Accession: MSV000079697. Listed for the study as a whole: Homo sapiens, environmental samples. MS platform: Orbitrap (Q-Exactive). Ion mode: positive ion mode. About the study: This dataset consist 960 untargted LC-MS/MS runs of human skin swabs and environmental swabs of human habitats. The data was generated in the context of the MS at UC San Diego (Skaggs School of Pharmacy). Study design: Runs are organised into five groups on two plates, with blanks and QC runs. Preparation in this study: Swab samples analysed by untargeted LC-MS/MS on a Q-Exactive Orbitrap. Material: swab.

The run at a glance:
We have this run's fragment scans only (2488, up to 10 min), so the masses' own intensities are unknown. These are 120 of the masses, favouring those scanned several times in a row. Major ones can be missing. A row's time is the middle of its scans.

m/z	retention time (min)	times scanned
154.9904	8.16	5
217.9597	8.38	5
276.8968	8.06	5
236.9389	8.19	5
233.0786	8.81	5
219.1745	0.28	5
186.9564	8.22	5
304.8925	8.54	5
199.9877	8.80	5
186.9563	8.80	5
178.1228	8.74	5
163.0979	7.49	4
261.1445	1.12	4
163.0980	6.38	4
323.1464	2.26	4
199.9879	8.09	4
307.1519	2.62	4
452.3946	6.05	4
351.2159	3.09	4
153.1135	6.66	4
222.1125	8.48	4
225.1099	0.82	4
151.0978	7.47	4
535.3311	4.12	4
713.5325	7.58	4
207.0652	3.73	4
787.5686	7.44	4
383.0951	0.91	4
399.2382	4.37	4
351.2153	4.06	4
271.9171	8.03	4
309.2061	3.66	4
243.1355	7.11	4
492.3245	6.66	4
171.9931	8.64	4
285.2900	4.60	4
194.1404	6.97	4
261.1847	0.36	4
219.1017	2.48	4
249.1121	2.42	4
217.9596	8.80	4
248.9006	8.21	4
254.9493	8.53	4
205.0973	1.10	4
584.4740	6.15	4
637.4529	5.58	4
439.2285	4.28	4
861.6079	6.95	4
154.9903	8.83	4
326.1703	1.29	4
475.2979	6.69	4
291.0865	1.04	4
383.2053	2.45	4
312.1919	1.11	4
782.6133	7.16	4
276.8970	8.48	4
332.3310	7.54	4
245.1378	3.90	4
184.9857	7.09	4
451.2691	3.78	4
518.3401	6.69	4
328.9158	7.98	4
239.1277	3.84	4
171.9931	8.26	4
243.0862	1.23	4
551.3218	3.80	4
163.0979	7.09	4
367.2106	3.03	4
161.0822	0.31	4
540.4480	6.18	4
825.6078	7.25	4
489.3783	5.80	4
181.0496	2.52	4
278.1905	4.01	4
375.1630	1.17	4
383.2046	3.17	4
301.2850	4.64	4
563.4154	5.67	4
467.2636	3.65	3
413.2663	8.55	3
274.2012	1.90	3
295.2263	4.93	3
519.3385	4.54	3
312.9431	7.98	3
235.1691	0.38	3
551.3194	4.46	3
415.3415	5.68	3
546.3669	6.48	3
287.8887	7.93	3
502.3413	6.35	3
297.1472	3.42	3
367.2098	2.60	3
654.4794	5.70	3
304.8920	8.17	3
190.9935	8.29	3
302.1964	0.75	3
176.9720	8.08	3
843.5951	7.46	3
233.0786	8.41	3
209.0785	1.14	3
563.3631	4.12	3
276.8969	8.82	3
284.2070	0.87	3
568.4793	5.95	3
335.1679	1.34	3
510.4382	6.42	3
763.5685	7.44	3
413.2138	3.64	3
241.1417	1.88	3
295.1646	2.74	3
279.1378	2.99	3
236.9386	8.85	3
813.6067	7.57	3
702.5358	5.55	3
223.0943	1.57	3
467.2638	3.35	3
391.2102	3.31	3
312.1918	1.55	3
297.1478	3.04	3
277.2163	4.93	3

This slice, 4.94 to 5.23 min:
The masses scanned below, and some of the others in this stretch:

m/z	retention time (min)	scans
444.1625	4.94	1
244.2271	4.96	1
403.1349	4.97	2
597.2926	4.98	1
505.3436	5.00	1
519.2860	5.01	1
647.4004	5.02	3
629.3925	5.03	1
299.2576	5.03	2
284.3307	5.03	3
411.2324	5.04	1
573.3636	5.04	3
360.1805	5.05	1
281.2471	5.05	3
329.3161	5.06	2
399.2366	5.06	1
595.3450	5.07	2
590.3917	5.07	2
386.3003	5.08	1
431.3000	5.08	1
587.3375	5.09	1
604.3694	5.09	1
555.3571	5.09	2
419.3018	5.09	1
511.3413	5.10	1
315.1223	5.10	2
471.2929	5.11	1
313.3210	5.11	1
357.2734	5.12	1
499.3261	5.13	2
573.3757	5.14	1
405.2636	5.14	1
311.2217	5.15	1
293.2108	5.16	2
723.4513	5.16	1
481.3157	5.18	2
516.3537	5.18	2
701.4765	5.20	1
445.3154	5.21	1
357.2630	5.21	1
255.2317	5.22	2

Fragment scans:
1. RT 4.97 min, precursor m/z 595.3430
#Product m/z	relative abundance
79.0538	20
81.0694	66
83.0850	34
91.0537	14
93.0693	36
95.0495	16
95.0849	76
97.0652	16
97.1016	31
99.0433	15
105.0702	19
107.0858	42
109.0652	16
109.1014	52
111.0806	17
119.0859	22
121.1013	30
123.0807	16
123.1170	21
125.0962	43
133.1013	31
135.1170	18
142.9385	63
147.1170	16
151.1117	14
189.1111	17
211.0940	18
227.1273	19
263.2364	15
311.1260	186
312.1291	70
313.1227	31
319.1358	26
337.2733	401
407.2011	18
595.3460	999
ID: By mass alone: 133.1013 C10H13+, 125.0962 C8H13O+, 123.1170 C9H15+, 121.1013 C9H13+, 119.0859 C9H11+, 109.1014 C8H13+, 107.0858 C8H11+, 97.1016 C7H13+, 95.0849 C7H11+, 93.0693 C7H9+, 83.0850 C6H11+, 81.0694 C6H9+. No confident formula. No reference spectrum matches.

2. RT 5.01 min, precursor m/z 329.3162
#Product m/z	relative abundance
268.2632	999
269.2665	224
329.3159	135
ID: [M+H]+ of C19H40N2O2; probably N,N-dimethyl-3-(tetradecanoylamino)propan-1-amine oxide, CCCCCCCCCCCCCC(=O)NCCC[N+](C)(C)[O-] or a near isomer.
Annotated peaks: 329.3159 precursor | 268.2632 C17H34NO+ (loss of C2H7NO)

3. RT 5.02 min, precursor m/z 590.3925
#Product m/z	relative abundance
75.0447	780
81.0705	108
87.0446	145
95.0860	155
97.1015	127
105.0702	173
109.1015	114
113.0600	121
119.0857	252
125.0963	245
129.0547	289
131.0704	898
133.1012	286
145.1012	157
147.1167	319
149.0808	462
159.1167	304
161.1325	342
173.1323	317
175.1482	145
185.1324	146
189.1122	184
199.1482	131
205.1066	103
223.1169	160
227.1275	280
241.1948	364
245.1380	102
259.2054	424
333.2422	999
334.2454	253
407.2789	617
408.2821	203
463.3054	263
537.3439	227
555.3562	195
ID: Neutral losses: H2O + NH3 to 555.3562. By mass alone: 173.1323 C13H17+, 161.1325 C12H17+, 159.1167 C12H15+, 147.1167 C11H15+, 145.1012 C11H13+, 133.1012 C10H13+, 131.0704 C6H11O3+, 129.0547 C6H9O3+, 125.0963 C8H13O+, 119.0857 C9H11+, 113.0600 C6H9O2+, 109.1015 C8H13+, 105.0702 C8H9+, 97.1015 C7H13+, 95.0860 C7H11+, 87.0446 C4H7O2+, 81.0705 C6H9+, 75.0447 C3H7O2+. No confident formula. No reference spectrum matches.

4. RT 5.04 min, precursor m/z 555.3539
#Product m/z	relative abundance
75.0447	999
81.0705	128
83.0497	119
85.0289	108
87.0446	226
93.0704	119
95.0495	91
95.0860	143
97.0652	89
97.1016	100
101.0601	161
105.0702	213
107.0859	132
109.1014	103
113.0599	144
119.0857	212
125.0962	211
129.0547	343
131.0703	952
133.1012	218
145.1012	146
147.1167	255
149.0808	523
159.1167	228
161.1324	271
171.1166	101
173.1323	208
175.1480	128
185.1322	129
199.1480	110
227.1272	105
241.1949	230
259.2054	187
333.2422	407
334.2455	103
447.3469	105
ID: Best ion formula, uncertain: C30H51O9+. This scan alone may not settle the call.
Annotated peaks: 447.3469 C28H47O4+ (loss of C2H4O5) | 333.2422 C21H33O3+ | 259.2054 C18H27O+ | 241.1949 C18H25+ | 227.1272 C12H19O4+ | 199.1480 C15H19+ | 185.1322 C14H17+ | 175.1480 C13H19+ | 173.1323 C13H17+ | 171.1166 C13H15+ | 161.1324 C12H17+ | 159.1167 C12H15+ | 149.0808 C6H13O4+ | 147.1167 C11H15+ | 145.1012 C11H13+ | 133.1012 C10H13+ | 131.0703 C6H11O3+ | 129.0547 C6H9O3+ | 125.0962 C8H13O+ | 119.0857 C9H11+ | 113.0599 C6H9O2+ | 109.1014 C8H13+ | 107.0859 C8H11+ | 105.0702 C8H9+ | 101.0601 C5H9O2+ | 97.1016 C7H13+ | 97.0652 C6H9O+ | 95.0860 C7H11+ | 95.0495 C6H7O+ | 93.0704 C7H9+ | 87.0446 C4H7O2+ | 85.0289 C4H5O2+ | 83.0497 C5H7O+ | 81.0705 C6H9+ | 75.0447 C3H7O2+

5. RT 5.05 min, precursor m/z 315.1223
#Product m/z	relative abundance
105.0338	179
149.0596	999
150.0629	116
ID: [M+H]+ of C18H18O5; probably Diethylene glycol dibenzoate, O=C(OCCOCCOC(=O)c1ccccc1)c1ccccc1 or a near isomer.
Structure candidates for C18H18O5 [M+H]+, most likely first: Diethylene glycol dibenzoate, O=C(OCCOCCOC(=O)c1ccccc1)c1ccccc1: 0.42 | none of these: 0.58
Annotated peaks: 149.0596 C9H9O2+ (loss of C9H10O3) | 105.0338 C7H5O+

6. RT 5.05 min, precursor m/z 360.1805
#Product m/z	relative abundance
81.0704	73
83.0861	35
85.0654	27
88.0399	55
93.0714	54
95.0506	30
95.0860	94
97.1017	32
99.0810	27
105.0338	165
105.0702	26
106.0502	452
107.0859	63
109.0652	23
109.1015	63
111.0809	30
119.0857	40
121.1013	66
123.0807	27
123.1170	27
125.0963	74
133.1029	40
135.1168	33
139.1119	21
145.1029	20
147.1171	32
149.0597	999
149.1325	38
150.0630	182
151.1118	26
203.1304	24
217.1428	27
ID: Best ion formula, uncertain: C20H26NO5+. This scan alone may not settle the call.
Annotated peaks: 149.0597 C9H9O2+ | 125.0963 C8H13O+ | 121.1013 C9H13+ | 119.0857 C9H11+ | 109.1015 C8H13+ | 107.0859 C8H11+ | 105.0338 C7H5O+ | 95.0860 C7H11+ | 81.0704 C6H9+

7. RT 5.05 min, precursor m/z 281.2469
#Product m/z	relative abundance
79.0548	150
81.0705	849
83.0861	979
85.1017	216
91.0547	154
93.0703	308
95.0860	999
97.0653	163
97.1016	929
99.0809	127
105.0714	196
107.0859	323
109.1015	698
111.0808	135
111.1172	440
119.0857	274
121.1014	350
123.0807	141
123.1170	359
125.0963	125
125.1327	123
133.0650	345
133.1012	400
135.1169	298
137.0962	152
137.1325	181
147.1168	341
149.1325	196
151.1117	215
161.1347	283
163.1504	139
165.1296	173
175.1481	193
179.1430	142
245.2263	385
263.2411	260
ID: Ion formula C18H33O2+; adduct and structure open.
Annotated peaks: 245.2263 C18H29+ (loss of 2 H2O) | 179.1430 C12H19O+ (loss of C6H14O) | 151.1117 C10H15O+ (loss of C8H18O) | 149.1325 C11H17+ (loss of C7H16O2) | 147.1168 C11H15+ | 137.1325 C10H17+ (loss of C8H16O2) | 137.0962 C9H13O+ (loss of C9H20O) | 135.1169 C10H15+ (loss of C8H18O2) | 133.1012 C10H13+ | 125.1327 C9H17+ (loss of C9H16O2) | 125.0963 C8H13O+ (loss of C10H20O) | 123.1170 C9H15+ (loss of C9H18O2) | 123.0807 C8H11O+ (loss of C10H22O) | 121.1014 C9H13+ (loss of C9H20O2) | 119.0857 C9H11+ | 111.1172 C8H15+ (loss of C10H18O2) | 111.0808 C7H11O+ (loss of C11H22O) | 109.1015 C8H13+ (loss of C10H20O2) | 107.0859 C8H11+ (loss of C10H22O2) | 99.0809 C6H11O+ (loss of C12H22O) | 97.1016 C7H13+ (loss of C11H20O2) | 97.0653 C6H9O+ (loss of C12H24O) | 95.0860 C7H11+ (loss of C11H22O2) | 93.0703 C7H9+ (loss of C11H24O2) | 91.0547 C7H7+ | 85.1017 C6H13+ (loss of C12H20O2) | 83.0861 C6H11+ (loss of C12H22O2) | 81.0705 C6H9+ | 79.0548 C6H7+

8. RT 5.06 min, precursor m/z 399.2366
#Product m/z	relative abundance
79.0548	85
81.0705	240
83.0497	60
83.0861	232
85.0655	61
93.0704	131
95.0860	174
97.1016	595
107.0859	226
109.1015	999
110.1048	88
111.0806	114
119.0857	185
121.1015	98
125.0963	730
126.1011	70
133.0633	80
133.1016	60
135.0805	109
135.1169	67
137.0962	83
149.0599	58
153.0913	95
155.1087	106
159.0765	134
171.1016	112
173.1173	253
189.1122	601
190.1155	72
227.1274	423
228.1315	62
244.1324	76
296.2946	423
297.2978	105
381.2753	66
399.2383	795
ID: Ion formula C21H35O7+; adduct and structure open. Possibly formed in the source.
Annotated peaks: 399.2383 precursor | 227.1274 C12H19O4+ (loss of C9H16O3) | 189.1122 C9H17O4+ | 173.1173 C9H17O3+ | 171.1016 C9H15O3+ | 153.0913 C9H13O2+ | 149.0599 C9H9O2+ | 137.0962 C9H13O+ | 135.1169 C10H15+ | 135.0805 C9H11O+ | 133.1016 C10H13+ | 125.0963 C8H13O+ | 121.1015 C9H13+ | 119.0857 C9H11+ | 111.0806 C7H11O+ | 109.1015 C8H13+ | 107.0859 C8H11+ | 97.1016 C7H13+ | 95.0860 C7H11+ | 93.0704 C7H9+ | 85.0655 C5H9O+ | 83.0861 C6H11+ | 83.0497 C5H7O+ | 81.0705 C6H9+ | 79.0548 C6H7+

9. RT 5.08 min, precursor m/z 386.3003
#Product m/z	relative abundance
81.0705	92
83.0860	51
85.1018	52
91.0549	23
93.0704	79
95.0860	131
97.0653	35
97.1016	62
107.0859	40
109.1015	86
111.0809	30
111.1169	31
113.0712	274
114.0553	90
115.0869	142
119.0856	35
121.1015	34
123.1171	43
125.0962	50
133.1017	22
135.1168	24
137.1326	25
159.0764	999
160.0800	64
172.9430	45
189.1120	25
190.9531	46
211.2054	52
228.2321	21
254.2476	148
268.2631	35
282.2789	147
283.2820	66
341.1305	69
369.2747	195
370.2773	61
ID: C20H40N3O4+; most likely C20H39N3O4 as [M+H]+. No structure assigned.
Structure candidates for C20H39N3O4 [M+H]+, most likely first: Citrulline-C14:0, CCCCCCCCCCCCCC(=O)NC(CCCNC(N)=O)C(=O)O (in silico): 0.12 | none of these: 0.88
Annotated peaks: 369.2747 C20H37N2O4+ (loss of NH3) | 282.2789 C18H36NO+ (loss of C2H4N2O3) | 254.2476 C16H32NO+ (loss of C4H8N2O3) | 211.2054 C14H27O+ (loss of C6H13N3O3) | 159.0764 C6H11N2O3+ | 125.0962 C8H13O+ | 123.1171 C9H15+ | 115.0869 C5H11N2O+ | 114.0553 C5H8NO2+ | 113.0712 C5H9N2O+ | 109.1015 C8H13+ | 107.0859 C8H11+ | 97.1016 C7H13+ | 95.0860 C7H11+ | 93.0704 C7H9+ | 85.1018 C6H13+ | 83.0860 C6H11+ | 81.0705 C6H9+

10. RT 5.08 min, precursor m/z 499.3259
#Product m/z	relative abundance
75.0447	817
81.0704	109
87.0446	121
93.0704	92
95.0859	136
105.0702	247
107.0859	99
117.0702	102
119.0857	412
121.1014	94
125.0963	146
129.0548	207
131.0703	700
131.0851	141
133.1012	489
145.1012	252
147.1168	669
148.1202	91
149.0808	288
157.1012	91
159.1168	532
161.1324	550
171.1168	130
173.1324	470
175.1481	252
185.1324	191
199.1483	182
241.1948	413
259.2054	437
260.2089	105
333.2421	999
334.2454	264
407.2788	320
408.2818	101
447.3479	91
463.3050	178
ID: C27H47O8+; most likely C27H46O8 as [M+H]+. No structure assigned.
Structure candidates for C27H46O8 [M+H]+, most likely first: CCC=CCC=CCC=CCC=CCCCCC(=O)OCC(O)COCC(O)COCC(O)CO (in silico): 0.18 | none of these: 0.82
Annotated peaks: 463.3050 C27H43O6+ (loss of 2 H2O) | 407.2788 C24H39O5+ (loss of C3H8O3) | 333.2421 C21H33O3+ (loss of C6H14O5) | 259.2054 C18H27O+ | 241.1948 C18H25+ | 199.1483 C15H19+ | 185.1324 C14H17+ | 175.1481 C13H19+ | 173.1324 C13H17+ | 171.1168 C13H15+ | 161.1324 C12H17+ | 159.1168 C12H15+ | 157.1012 C12H13+ | 149.0808 C6H13O4+ | 147.1168 C11H15+ | 145.1012 C11H13+ | 133.1012 C10H13+ | 131.0851 C10H11+ | 131.0703 C6H11O3+ | 129.0548 C6H9O3+ | 125.0963 C8H13O+ | 121.1014 C9H13+ | 119.0857 C9H11+ | 117.0702 C9H9+ | 107.0859 C8H11+ | 105.0702 C8H9+ | 95.0859 C7H11+ | 93.0704 C7H9+ | 87.0446 C4H7O2+ | 81.0704 C6H9+ | 75.0447 C3H7O2+

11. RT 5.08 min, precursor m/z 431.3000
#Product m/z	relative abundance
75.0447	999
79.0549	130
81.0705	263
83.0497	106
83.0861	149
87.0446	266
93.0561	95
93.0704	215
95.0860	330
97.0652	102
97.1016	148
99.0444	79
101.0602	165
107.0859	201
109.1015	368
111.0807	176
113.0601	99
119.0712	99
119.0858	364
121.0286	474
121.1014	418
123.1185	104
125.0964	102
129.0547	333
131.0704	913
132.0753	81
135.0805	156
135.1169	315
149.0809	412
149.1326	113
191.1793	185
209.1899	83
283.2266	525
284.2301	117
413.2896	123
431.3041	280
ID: C23H43O7+; most likely C23H42O7 as [M+H]+. No structure assigned.
Annotated peaks: 431.3041 precursor | 413.2896 C23H41O6+ (loss of H2O) | 283.2266 C17H31O3+ (loss of C6H12O4) | 209.1899 C14H25O+ | 191.1793 C14H23+ | 149.1326 C11H17+ | 149.0809 C6H13O4+ | 135.1169 C10H15+ | 135.0805 C9H11O+ | 131.0704 C6H11O3+ | 129.0547 C6H9O3+ | 125.0964 C8H13O+ | 121.1014 C9H13+ | 121.0286 C7H5O2+ | 119.0858 C9H11+ | 119.0712 C5H11O3+ | 113.0601 C6H9O2+ | 111.0807 C7H11O+ | 109.1015 C8H13+ | 107.0859 C8H11+ | 101.0602 C5H9O2+ | 99.0444 C5H7O2+ | 97.1016 C7H13+ | 97.0652 C6H9O+ | 95.0860 C7H11+ | 93.0704 C7H9+ | 87.0446 C4H7O2+ | 83.0861 C6H11+ | 83.0497 C5H7O+ | 81.0705 C6H9+ | 79.0549 C6H7+ | 75.0447 C3H7O2+

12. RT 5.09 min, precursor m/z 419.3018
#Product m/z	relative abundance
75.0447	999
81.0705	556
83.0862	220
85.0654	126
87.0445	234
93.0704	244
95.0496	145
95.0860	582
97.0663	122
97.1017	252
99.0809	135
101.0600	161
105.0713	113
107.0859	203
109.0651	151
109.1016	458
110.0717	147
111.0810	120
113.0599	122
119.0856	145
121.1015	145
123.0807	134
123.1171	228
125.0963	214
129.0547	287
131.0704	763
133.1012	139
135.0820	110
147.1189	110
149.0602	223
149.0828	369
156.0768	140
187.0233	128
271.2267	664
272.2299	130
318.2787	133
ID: C22H43O7+; most likely C22H42O7 as [M+H]+. No structure assigned.
Annotated peaks: 271.2267 C16H31O3+ (loss of C6H12O4) | 149.0602 C9H9O2+ | 133.1012 C10H13+ | 131.0704 C6H11O3+ | 129.0547 C6H9O3+ | 125.0963 C8H13O+ | 123.1171 C9H15+ | 123.0807 C8H11O+ | 121.1015 C9H13+ | 119.0856 C9H11+ | 113.0599 C6H9O2+ | 111.0810 C7H11O+ | 109.1016 C8H13+ | 109.0651 C7H9O+ | 107.0859 C8H11+ | 101.0600 C5H9O2+ | 99.0809 C6H11O+ | 97.1017 C7H13+ | 95.0860 C7H11+ | 95.0496 C6H7O+ | 93.0704 C7H9+ | 87.0445 C4H7O2+ | 85.0654 C5H9O+ | 83.0862 C6H11+ | 81.0705 C6H9+ | 75.0447 C3H7O2+

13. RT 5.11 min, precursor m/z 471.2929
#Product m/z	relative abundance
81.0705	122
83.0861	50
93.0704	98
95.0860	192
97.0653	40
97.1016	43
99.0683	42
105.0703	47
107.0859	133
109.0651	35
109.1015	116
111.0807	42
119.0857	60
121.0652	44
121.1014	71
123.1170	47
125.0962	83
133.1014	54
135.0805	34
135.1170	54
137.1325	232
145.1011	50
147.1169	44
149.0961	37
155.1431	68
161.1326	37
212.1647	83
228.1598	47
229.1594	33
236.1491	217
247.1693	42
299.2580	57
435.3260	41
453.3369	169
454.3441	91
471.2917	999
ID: The ion at 236.1491 would be the monomer if this is a proton-bound dimer. By mass alone: 161.1326 C12H17+, 155.1431 C10H19O+, 147.1169 C11H15+, 145.1011 C11H13+, 137.1325 C10H17+, 135.1170 C10H15+, 135.0805 C9H11O+, 133.1014 C10H13+, 125.0962 C8H13O+, 123.1170 C9H15+, 121.1014 C9H13+, 121.0652 C8H9O+, 119.0857 C9H11+, 111.0807 C7H11O+, 109.1015 C8H13+, 109.0651 C7H9O+, 107.0859 C8H11+, 105.0703 C8H9+, 97.1016 C7H13+, 97.0653 C6H9O+, 95.0860 C7H11+, 93.0704 C7H9+, 83.0861 C6H11+, 81.0705 C6H9+. No confident formula. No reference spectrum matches.

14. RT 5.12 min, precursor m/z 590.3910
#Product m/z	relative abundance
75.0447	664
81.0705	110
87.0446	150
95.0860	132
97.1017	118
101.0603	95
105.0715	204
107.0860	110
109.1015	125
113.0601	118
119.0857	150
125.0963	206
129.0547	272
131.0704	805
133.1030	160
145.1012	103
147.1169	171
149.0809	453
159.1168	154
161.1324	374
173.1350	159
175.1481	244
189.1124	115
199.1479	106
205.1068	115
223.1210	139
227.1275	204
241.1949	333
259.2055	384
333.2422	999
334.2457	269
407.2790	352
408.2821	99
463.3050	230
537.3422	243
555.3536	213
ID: Neutral losses: H2O + NH3 to 555.3536. By mass alone: 161.1324 C12H17+, 159.1168 C12H15+, 147.1169 C11H15+, 145.1012 C11H13+, 131.0704 C6H11O3+, 129.0547 C6H9O3+, 125.0963 C8H13O+, 119.0857 C9H11+, 113.0601 C6H9O2+, 109.1015 C8H13+, 107.0860 C8H11+, 101.0603 C5H9O2+, 97.1017 C7H13+, 95.0860 C7H11+, 87.0446 C4H7O2+, 81.0705 C6H9+, 75.0447 C3H7O2+. No confident formula. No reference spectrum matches.

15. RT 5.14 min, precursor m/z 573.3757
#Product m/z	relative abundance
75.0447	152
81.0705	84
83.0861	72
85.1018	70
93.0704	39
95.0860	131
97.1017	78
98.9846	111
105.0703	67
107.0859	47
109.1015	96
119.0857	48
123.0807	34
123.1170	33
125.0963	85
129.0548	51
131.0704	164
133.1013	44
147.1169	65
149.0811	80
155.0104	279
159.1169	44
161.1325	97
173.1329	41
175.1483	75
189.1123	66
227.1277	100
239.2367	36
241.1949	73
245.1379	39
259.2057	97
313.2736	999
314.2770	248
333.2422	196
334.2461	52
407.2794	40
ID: By mass alone: 161.1325 C12H17+, 147.1169 C11H15+, 131.0704 C6H11O3+, 129.0548 C6H9O3+, 125.0963 C8H13O+, 109.1015 C8H13+, 105.0703 C8H9+, 97.1017 C7H13+, 95.0860 C7H11+, 85.1018 C6H13+, 83.0861 C6H11+, 81.0705 C6H9+, 75.0447 C3H7O2+. Ranked ion formulas (unconfirmed): C32H54NaO7+, score 0.40. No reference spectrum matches.

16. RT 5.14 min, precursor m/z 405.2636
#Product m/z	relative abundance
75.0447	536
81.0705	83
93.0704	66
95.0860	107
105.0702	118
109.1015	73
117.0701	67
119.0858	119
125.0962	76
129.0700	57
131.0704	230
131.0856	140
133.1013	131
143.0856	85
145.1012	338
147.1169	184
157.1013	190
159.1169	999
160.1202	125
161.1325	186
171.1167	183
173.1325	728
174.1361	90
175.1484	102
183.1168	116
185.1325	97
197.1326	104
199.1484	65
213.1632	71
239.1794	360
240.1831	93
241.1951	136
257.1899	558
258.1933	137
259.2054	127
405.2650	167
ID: Tentatively lovastatin, CCC(C)C(=O)OC1CC(C)C=C2C=CC(C)C(CCC3CC(O)CC(=O)O3)C21 (C24H36O5, [M+H]+).
Structure candidates for C24H36O5 [M+H]+, most likely first: lovastatin, CCC(C)C(=O)OC1CC(C)C=C2C=CC(C)C(CCC3CC(O)CC(=O)O3)C21: 0.70 | none of these: 0.30
Annotated peaks: 405.2650 precursor | 259.2054 C18H27O+ (loss of C6H10O4) | 257.1899 C18H25O+ (loss of C6H12O4) | 241.1951 C18H25+ (loss of C6H12O5) | 239.1794 C18H23+ (loss of C6H14O5) | 213.1632 C16H21+ (loss of C8H16O5) | 199.1484 C15H19+ | 197.1326 C15H17+ | 185.1325 C14H17+ | 183.1168 C14H15+ | 175.1484 C13H19+ | 173.1325 C13H17+ | 171.1167 C13H15+ | 161.1325 C12H17+ | 159.1169 C12H15+ | 157.1013 C12H13+ | 147.1169 C11H15+ | 145.1012 C11H13+ | 143.0856 C11H11+ | 133.1013 C10H13+ | 131.0856 C10H11+ | 131.0704 C6H11O3+ | 129.0700 C10H9+ | 125.0962 C8H13O+ | 119.0858 C9H11+ | 117.0701 C9H9+ | 109.1015 C8H13+ | 105.0702 C8H9+ | 95.0860 C7H11+ | 93.0704 C7H9+ | 81.0705 C6H9+ | 75.0447 C3H7O2+

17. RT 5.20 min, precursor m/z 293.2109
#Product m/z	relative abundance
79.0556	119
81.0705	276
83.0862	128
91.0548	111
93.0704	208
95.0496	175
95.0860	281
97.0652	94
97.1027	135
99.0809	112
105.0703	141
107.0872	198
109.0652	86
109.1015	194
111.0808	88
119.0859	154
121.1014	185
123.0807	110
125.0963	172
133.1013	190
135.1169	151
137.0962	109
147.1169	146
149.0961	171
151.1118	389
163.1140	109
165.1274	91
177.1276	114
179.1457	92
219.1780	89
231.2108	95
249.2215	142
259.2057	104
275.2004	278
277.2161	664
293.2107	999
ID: Ion formula C18H29O3+; adduct and structure open.
Annotated peaks: 293.2107 precursor | 275.2004 C18H27O2+ (loss of H2O) | 249.2215 C17H29O+ (loss of CO2) | 231.2108 C17H27+ (loss of CH2O3) | 177.1276 C12H17O+ (loss of C6H12O2) | 165.1274 C11H17O+ (loss of C7H12O2) | 151.1118 C10H15O+ (loss of C8H14O2) | 149.0961 C10H13O+ (loss of C8H16O2) | 147.1169 C11H15+ (loss of C7H14O3) | 137.0962 C9H13O+ (loss of C9H16O2) | 135.1169 C10H15+ (loss of C8H14O3) | 133.1013 C10H13+ (loss of C8H16O3) | 125.0963 C8H13O+ (loss of C10H16O2) | 123.0807 C8H11O+ (loss of C10H18O2) | 121.1014 C9H13+ (loss of C9H16O3) | 119.0859 C9H11+ (loss of C9H18O3) | 111.0808 C7H11O+ (loss of C11H18O2) | 109.1015 C8H13+ (loss of C10H16O3) | 109.0652 C7H9O+ (loss of C11H20O2) | 105.0703 C8H9+ (loss of C10H20O3) | 99.0809 C6H11O+ (loss of C12H18O2) | 97.0652 C6H9O+ (loss of C12H20O2) | 95.0860 C7H11+ (loss of C11H18O3) | 95.0496 C6H7O+ (loss of C12H22O2) | 93.0704 C7H9+ | 91.0548 C7H7+ | 83.0862 C6H11+ | 81.0705 C6H9+

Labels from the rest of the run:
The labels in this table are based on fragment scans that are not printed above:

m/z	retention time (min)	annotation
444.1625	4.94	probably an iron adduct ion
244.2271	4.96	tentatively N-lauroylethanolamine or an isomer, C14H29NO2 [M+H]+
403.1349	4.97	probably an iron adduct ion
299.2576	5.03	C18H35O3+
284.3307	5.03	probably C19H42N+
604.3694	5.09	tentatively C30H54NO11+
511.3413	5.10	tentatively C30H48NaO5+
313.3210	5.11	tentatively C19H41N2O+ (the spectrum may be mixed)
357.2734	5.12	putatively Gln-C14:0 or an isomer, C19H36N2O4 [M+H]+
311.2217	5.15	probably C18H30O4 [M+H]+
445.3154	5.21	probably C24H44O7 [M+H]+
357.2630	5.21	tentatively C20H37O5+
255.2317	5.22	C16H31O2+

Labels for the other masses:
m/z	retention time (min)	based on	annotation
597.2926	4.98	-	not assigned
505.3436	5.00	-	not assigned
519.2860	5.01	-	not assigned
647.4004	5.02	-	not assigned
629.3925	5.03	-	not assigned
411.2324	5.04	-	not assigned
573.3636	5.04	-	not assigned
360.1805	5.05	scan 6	tentatively C20H26NO5+
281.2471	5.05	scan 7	C18H33O2+
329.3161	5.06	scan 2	likely N,N-dimethyl-3-(tetradecanoylamino)propan-1-amine oxide or an isomer, C19H40N2O2 [M+H]+, usually a lab contaminant
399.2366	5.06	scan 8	C21H35O7+
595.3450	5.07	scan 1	not assigned
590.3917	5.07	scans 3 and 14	not assigned
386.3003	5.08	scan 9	probably C20H39N3O4 [M+H]+
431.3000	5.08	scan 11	probably C23H42O7 [M+H]+
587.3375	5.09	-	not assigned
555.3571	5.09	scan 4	tentatively C30H51O9+
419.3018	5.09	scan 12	probably C22H42O7 [M+H]+
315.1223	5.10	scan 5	likely Diethylene glycol dibenzoate or an isomer, C18H18O5 [M+H]+, usually a lab contaminant
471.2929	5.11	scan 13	not assigned
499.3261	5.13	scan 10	probably C27H46O8 [M+H]+
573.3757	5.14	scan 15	not assigned
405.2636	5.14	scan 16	tentatively lovastatin, C24H36O5 [M+H]+
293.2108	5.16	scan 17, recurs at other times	C18H29O3+ (perhaps background, or a peak's tail)
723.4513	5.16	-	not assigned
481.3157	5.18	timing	probably [M+H-H2O]+ of the molecule that gives 499.3261 (C27H46O8)
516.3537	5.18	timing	probably [M+NH4]+ of the molecule that gives 499.3261 (C27H46O8)
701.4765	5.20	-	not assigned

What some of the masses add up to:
- At 5.13 min, 3 masses probably come from one molecule, C27H46O8: 499.3261 [M+H]+, 516.3537 [M+NH4]+ and 481.3157 [M+H-H2O]+.